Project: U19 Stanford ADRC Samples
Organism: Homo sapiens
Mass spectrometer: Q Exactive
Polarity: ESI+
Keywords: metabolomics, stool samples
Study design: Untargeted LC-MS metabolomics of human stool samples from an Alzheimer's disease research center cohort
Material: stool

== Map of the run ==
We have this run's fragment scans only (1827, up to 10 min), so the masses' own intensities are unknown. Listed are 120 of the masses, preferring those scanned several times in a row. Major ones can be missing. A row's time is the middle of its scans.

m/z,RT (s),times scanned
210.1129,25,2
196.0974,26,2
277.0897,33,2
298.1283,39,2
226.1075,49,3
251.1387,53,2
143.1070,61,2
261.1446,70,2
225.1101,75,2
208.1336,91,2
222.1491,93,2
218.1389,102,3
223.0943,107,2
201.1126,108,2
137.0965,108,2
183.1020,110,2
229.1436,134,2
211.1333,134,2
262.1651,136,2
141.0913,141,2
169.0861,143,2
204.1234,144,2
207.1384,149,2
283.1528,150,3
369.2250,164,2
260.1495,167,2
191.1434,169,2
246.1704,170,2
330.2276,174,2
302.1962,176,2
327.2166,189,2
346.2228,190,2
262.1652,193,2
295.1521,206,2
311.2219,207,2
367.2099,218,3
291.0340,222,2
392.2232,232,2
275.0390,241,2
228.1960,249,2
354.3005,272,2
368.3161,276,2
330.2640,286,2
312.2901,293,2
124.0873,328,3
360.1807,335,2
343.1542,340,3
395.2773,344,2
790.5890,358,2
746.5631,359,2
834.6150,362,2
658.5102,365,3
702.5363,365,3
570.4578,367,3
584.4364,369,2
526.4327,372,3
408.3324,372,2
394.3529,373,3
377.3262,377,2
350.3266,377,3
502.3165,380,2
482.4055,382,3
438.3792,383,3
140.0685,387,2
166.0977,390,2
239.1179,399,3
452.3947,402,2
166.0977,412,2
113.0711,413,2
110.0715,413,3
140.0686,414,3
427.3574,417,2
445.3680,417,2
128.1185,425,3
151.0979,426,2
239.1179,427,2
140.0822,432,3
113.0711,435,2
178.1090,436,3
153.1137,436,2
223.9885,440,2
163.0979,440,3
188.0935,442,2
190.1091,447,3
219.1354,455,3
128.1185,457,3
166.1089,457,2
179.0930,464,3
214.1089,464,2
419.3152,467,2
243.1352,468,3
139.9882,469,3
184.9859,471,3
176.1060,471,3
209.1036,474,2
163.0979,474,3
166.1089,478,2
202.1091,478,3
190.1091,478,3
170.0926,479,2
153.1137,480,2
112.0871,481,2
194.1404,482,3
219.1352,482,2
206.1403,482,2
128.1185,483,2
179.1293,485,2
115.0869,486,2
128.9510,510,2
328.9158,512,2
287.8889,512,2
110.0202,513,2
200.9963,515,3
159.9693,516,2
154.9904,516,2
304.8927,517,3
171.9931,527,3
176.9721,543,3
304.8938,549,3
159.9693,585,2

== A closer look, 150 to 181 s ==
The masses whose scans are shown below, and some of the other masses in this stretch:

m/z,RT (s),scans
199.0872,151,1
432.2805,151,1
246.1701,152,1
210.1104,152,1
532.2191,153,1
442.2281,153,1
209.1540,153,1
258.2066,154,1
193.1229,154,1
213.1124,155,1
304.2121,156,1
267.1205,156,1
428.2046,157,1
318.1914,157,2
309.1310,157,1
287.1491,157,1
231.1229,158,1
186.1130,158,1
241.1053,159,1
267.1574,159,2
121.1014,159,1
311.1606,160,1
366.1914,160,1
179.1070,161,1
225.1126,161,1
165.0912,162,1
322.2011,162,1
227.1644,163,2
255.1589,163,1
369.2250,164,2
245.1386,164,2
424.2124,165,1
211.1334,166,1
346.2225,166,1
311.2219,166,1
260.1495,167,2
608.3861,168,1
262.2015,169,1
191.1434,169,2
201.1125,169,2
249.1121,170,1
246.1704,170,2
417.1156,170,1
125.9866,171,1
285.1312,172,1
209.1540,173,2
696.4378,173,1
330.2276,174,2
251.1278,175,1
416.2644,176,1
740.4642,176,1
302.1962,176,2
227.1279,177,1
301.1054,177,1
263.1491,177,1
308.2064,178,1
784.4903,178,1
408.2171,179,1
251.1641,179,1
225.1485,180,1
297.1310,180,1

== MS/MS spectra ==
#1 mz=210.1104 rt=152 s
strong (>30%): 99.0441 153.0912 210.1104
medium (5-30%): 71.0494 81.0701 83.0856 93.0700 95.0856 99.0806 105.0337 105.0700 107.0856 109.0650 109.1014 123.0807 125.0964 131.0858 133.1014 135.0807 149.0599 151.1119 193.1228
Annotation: Composition C9H17NNaO3+; not identified further. This ion alone may not settle the call. Confidence 0.94.

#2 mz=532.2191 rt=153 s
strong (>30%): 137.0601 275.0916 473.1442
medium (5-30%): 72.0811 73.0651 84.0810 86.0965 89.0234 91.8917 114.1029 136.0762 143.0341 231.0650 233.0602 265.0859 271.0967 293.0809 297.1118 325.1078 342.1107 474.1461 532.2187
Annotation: Tentative formulas, best first: C27H34NO10+, score 0.53. Assuming C27H34NO10+: assigned ions: 473.1442 C24H25O10+, 297.1118 C18H17O4+, 275.0916 C15H15O5+, 137.0601 C8H9O2+.

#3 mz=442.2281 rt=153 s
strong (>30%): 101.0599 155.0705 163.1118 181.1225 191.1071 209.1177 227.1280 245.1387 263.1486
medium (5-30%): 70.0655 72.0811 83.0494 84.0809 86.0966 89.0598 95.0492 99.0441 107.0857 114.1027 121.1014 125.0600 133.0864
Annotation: Fragment formulas: 245.1387 C12H21O5+, 227.1280 C12H19O4+, 209.1177 C12H17O3+, 181.1225 C11H17O2+, 163.1118 C11H15O+, 155.0705 C8H11O3+. Likely formula C18H32O11 ([M+NH4]+, ion C18H36NO11+). Confidence 0.95.

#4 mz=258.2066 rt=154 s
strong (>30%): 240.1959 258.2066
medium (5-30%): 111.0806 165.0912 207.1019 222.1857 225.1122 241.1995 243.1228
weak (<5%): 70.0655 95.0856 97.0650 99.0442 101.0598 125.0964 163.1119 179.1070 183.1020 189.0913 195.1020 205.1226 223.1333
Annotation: Assigned ions: 240.1959 C14H26NO2+, 111.0806 C7H11O+. Likely formula C14H27NO3 ([M+H]+, ion C14H28NO3+). Confidence 0.90.

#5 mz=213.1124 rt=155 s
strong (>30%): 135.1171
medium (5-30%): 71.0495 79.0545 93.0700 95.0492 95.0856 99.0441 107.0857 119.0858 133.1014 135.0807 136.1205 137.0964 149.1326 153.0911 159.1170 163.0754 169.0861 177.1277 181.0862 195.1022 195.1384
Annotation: Assigned product ions: 181.0862 C10H13O3+, 135.1171 C10H15+, 135.0807 C9H11O+, 133.1014 C10H13+. Composition C11H17O4+; not identified further. Confidence 0.99.

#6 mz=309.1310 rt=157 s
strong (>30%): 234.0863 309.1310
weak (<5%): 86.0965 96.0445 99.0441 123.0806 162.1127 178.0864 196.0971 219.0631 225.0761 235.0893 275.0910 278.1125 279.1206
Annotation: Likely formula C14H22O6 ([M+Na]+, ion C14H22NaO6+). Confidence 0.97. Likely class: Benzene and substituted derivatives.
Ranked candidates for C14H22O6 [M+Na]+: COc1cc(CCCO)cc(OC)c1OC(CO)CO 0.31; not listed 0.69

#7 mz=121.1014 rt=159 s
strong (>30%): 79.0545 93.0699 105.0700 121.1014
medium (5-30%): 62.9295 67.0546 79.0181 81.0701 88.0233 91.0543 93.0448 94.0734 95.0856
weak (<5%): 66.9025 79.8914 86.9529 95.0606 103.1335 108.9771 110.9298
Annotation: Composition C9H13+; not identified further. Confidence 0.93.

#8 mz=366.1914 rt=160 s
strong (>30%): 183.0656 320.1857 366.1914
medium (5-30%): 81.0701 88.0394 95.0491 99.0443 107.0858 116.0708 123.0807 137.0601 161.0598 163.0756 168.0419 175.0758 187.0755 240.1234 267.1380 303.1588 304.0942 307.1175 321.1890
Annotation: Fragment formulas: 320.1857 C18H26NO4+, 183.0656 C9H11O4+, 137.0601 C8H9O2+. Composition C19H28NO6+; not identified further. Confidence 0.97.

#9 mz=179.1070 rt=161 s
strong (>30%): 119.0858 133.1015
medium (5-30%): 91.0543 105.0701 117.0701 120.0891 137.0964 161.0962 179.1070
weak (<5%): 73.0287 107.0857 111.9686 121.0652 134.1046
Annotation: Peaks explained: 161.0962 C11H13O+, 133.1015 C10H13+, 119.0858 C9H11+, 91.0543 C7H7+. Composition C11H15O2+; not identified further. Confidence 1.00.

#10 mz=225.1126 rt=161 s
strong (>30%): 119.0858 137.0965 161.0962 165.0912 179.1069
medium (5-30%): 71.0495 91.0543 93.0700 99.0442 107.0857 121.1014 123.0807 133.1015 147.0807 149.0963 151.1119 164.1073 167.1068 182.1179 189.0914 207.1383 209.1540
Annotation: Assigned product ions: 179.1069 C11H15O2+, 165.0912 C10H13O2+, 161.0962 C11H13O+, 119.0858 C9H11+. Composition C12H17O4+; not identified further. Confidence 1.00.

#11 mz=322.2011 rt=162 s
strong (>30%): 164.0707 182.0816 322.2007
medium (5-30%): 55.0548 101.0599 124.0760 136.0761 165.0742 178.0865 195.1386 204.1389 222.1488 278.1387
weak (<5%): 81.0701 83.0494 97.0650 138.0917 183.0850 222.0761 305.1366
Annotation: Assigned ions: 182.0816 C9H12NO3+, 164.0707 C9H10NO2+. Composition C18H28NO4+; not identified further. Confidence 1.00.

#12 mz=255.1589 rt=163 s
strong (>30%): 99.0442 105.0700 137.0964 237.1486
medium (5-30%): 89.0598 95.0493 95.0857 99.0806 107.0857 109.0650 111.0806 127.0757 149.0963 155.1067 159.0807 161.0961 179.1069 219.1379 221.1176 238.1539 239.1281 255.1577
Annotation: Fragment formulas: 237.1486 C14H21O3+, 137.0964 C9H13O+, 105.0700 C8H9+, 99.0442 C5H7O2+. Composition C14H23O4+; not identified further. Confidence 0.93.

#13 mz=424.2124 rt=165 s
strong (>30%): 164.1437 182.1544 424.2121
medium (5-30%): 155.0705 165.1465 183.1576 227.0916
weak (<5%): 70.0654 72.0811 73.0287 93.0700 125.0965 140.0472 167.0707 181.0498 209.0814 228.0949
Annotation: Assigned ions: 227.0916 C11H15O5+, 182.1544 C11H20NO+, 181.0498 C9H9O4+, 164.1437 C11H18N+, 155.0705 C8H11O3+, 72.0811 C4H10N+. Likely formula C25H30NO5 ([M]+, ion C25H30NO5+). Confidence 0.85. Likely class: Benzene and substituted derivatives.

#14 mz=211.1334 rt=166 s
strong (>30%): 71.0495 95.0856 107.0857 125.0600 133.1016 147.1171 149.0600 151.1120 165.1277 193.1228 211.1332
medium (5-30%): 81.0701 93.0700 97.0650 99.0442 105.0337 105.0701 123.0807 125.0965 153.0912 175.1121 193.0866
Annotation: Fragment formulas: 193.1228 C12H17O2+, 125.0600 C7H9O2+, 95.0856 C7H11+. Level 3: related to the [M+H-H2O]+ ion of 2-(6-hydroxy-6-methyloctyl)-2H-furan-5-one, CCC(C)(O)CCCCCC1C=CC(=O)O1, with +O -CH2 (+1.9793 Da). That gives C12H19O3+. The link is tentative.

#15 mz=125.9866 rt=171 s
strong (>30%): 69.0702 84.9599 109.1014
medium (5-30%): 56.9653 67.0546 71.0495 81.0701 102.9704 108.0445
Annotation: Likely calcium adduct ion: CaC3H4NO2+. Confidence 0.79.

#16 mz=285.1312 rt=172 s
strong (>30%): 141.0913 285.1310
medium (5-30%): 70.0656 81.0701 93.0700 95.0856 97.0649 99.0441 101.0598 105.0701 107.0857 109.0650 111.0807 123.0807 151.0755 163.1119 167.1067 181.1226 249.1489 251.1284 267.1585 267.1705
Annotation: By mass alone: 141.0913 C8H13O2+, 123.0807 C8H11O+, 109.0650 C7H9O+, 101.0598 C5H9O2+, 95.0856 C7H11+.

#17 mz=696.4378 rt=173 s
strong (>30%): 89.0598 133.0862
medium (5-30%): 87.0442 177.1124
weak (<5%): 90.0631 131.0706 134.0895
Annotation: Fragment formulas: 133.0862 C6H13O3+, 89.0598 C4H9O2+. [M+NH4]+ of C30H62O16, probably HO-PEG15-OH, OCCOCCOCCOCCOCCOCCOCCOCCOCCOCCOCCOCCOCCOCCOCCO. Confidence 0.89. Likely class: Organooxygen compounds.
Ranked candidates for C30H62O16 [M+NH4]+: HO-PEG15-OH, OCCOCCOCCOCCOCCOCCOCCOCCOCCOCCOCCOCCOCCOCCOCCO 0.89; not listed 0.11

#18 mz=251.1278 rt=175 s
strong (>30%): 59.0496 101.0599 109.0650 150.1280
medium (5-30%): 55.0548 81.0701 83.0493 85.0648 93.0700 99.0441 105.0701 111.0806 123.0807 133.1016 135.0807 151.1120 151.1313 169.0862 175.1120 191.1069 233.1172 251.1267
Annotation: Mass differences fit H2O to 233.1172, C2H4O2 to 191.1069, C6H10O4 to 105.0701. Assigned product ions: 101.0599 C5H9O2+, 59.0496 C3H7O+. Likely formula C14H18O4 ([M+H]+, ion C14H19O4+). Confidence 0.94.

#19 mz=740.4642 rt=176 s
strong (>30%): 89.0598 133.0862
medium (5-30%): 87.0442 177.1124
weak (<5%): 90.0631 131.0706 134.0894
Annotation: Peaks explained: 177.1124 C8H17O4+, 133.0862 C6H13O3+, 89.0598 C4H9O2+, 87.0442 C4H7O2+. [M+NH4]+ of C32H66O17, probably HO-PEG16-OH, OCCOCCOCCOCCOCCOCCOCCOCCOCCOCCOCCOCCOCCOCCOCCOCCO. Confidence 0.84. Likely class: Organooxygen compounds.
Ranked candidates for C32H66O17 [M+NH4]+: HO-PEG16-OH, OCCOCCOCCOCCOCCOCCOCCOCCOCCOCCOCCOCCOCCOCCOCCOCCO 0.84; not listed 0.16

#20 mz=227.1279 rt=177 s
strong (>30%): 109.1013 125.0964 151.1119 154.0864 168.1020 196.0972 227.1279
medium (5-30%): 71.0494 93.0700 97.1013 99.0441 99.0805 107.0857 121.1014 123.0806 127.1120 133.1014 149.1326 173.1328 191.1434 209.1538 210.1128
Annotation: Ion formula probably C12H19O4+. Confidence 0.72.

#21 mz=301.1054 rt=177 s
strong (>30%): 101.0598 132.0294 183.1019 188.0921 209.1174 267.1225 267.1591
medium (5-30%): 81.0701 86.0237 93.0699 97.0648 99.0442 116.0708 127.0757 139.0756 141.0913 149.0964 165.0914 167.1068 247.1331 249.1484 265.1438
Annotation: Composition C12H22KO6+; not identified further. This ion alone may not settle the call. Confidence 0.96.

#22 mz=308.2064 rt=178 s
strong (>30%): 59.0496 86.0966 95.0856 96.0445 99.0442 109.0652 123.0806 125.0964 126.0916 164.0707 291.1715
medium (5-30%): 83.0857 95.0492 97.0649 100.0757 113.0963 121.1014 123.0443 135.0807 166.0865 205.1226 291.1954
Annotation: Assigned product ions: 126.0916 C7H12NO+, 96.0445 C5H6NO+. Ion formula probably C14H30NO6+. Confidence 0.59.

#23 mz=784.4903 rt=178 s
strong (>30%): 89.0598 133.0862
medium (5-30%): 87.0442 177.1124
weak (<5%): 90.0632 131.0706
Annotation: Assigned product ions: 133.0862 C6H13O3+, 89.0598 C4H9O2+, 87.0442 C4H7O2+. [M+NH4]+ of C34H70O18, probably HO-PEG17-OH, OCCOCCOCCOCCOCCOCCOCCOCCOCCOCCOCCOCCOCCOCCOCCOCCOCCO. Confidence 0.87. Likely class: Organooxygen compounds.
Ranked candidates for C34H70O18 [M+NH4]+: HO-PEG17-OH, OCCOCCOCCOCCOCCOCCOCCOCCOCCOCCOCCOCCOCCOCCOCCOCCOCCO 0.87; not listed 0.13

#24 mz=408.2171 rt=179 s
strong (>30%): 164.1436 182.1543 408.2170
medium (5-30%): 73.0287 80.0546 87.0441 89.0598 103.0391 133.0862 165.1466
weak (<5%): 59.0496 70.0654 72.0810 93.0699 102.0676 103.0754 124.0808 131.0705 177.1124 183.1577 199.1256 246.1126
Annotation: Assigned ions: 182.1543 C11H20NO+, 164.1436 C11H18N+, 103.0391 C4H7O3+, 87.0441 C4H7O2+, 73.0287 C3H5O2+, 59.0496 C3H7O+. Likely formula C25H30NO4 ([M]+, ion C25H30NO4+). Confidence 0.80.
Ranked candidates: O=C(OC1CC2CCC(C1)[N+]21CCCC1)C(O)(c1ccccc1)c1ccc(O)cc1 as [M]+ (in silico) 0.05; CN1CC(CCOC(=O)C(O)(c2ccccc2)c2cccc(O)c2)C2C=CCCC21 as [M+H]+ (in silico) 0.04; O=C(OC1CC2CCC(C1)[N+]21CCCC1)C(O)(c1ccccc1)c1cccc(O)c1 as [M]+ (in silico) 0.03; not listed 0.88

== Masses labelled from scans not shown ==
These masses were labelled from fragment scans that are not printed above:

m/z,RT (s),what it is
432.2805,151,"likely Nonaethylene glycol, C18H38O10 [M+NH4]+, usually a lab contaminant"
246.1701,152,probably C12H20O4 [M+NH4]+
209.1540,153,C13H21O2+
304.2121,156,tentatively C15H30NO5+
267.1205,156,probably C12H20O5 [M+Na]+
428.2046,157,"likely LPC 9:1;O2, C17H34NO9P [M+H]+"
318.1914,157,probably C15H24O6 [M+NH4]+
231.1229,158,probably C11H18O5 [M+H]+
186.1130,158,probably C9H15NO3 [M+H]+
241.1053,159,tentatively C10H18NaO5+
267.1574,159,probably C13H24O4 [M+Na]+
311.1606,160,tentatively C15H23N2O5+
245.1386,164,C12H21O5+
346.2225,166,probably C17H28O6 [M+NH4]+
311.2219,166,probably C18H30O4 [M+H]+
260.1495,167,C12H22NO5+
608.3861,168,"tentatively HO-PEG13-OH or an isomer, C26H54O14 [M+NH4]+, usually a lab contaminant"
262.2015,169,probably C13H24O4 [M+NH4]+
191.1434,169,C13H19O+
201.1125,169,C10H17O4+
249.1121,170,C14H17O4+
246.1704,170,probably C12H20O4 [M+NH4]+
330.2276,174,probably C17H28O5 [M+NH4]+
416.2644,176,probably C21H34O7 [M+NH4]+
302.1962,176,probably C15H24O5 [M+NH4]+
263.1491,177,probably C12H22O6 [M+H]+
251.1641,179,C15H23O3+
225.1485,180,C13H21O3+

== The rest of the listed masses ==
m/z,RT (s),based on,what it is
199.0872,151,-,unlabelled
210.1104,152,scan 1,probably C9H17NNaO3+
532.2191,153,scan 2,unlabelled
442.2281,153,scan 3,probably C18H32O11 [M+NH4]+
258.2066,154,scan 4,probably C14H27NO3 [M+H]+
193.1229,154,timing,probably [M+H-2H2O]+ of the molecule that gives 246.1701 (C12H20O4)
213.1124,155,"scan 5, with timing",probably [M+H-H2O]+ of the molecule that gives 231.1229 (C11H18O5)
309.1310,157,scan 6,probably C14H22O6 [M+Na]+
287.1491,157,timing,probably [M+H]+ of the molecule that gives 309.1310 (C14H22O6)
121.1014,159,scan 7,C9H13+
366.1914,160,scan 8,C19H28NO6+
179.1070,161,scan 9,C11H15O2+
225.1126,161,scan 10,C12H17O4+
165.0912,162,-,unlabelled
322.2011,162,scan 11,C18H28NO4+
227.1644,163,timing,probably [M+H-H2O]+ of the molecule that gives 267.1574 (C13H24O4)
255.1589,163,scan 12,C14H23O4+
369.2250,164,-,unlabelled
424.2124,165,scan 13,probably C25H30NO5 [M]+
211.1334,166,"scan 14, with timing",probably [M+H-H2O]+ of the molecule that gives 246.1704 (C12H20O4)
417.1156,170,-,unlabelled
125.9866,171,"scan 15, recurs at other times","probably a calcium adduct ion (perhaps background, or a peak's tail)"
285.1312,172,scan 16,unlabelled
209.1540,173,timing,probably [M+H-2H2O]+ of the molecule that gives 262.2015 (C13H24O4)
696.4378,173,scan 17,"likely HO-PEG15-OH, C30H62O16 [M+NH4]+, usually a lab contaminant"
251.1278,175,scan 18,probably C14H18O4 [M+H]+
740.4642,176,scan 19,"likely HO-PEG16-OH, C32H66O17 [M+NH4]+, usually a lab contaminant"
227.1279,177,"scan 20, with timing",probably [M+H-2H2O]+ of the molecule that gives 263.1491 (C12H22O6)
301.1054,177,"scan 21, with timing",probably [M+K]+ of the molecule that gives 263.1491 (C12H22O6)
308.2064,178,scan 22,tentatively C14H30NO6+
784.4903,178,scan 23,"likely HO-PEG17-OH, C34H70O18 [M+NH4]+, usually a lab contaminant"
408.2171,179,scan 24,probably C25H30NO4 [M]+
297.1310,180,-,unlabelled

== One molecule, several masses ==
- At 152 s, 2 masses probably come from one molecule, C12H20O4: 246.1701 [M+NH4]+ and 193.1229 [M+H-2H2O]+.
- At 157 s, 2 masses probably come from one molecule, C14H22O6: 309.1310 [M+Na]+ and 287.1491 [M+H]+.
- At 158 s, 2 masses probably come from one molecule, C11H18O5: 231.1229 [M+H]+ and 213.1124 [M+H-H2O]+.
- At 159 s, 2 masses probably come from one molecule, C13H24O4: 267.1574 [M+Na]+ and 227.1644 [M+H-H2O]+.
- At 169 s, 2 masses probably come from one molecule, C13H24O4: 262.2015 [M+NH4]+ and 209.1540 [M+H-2H2O]+.
- At 170 s, 2 masses probably come from one molecule, C12H20O4: 246.1704 [M+NH4]+ and 211.1334 [M+H-H2O]+.
- At 177 s, 3 masses probably come from one molecule, C12H22O6: 263.1491 [M+H]+, 301.1054 [M+K]+ and 227.1279 [M+H-2H2O]+.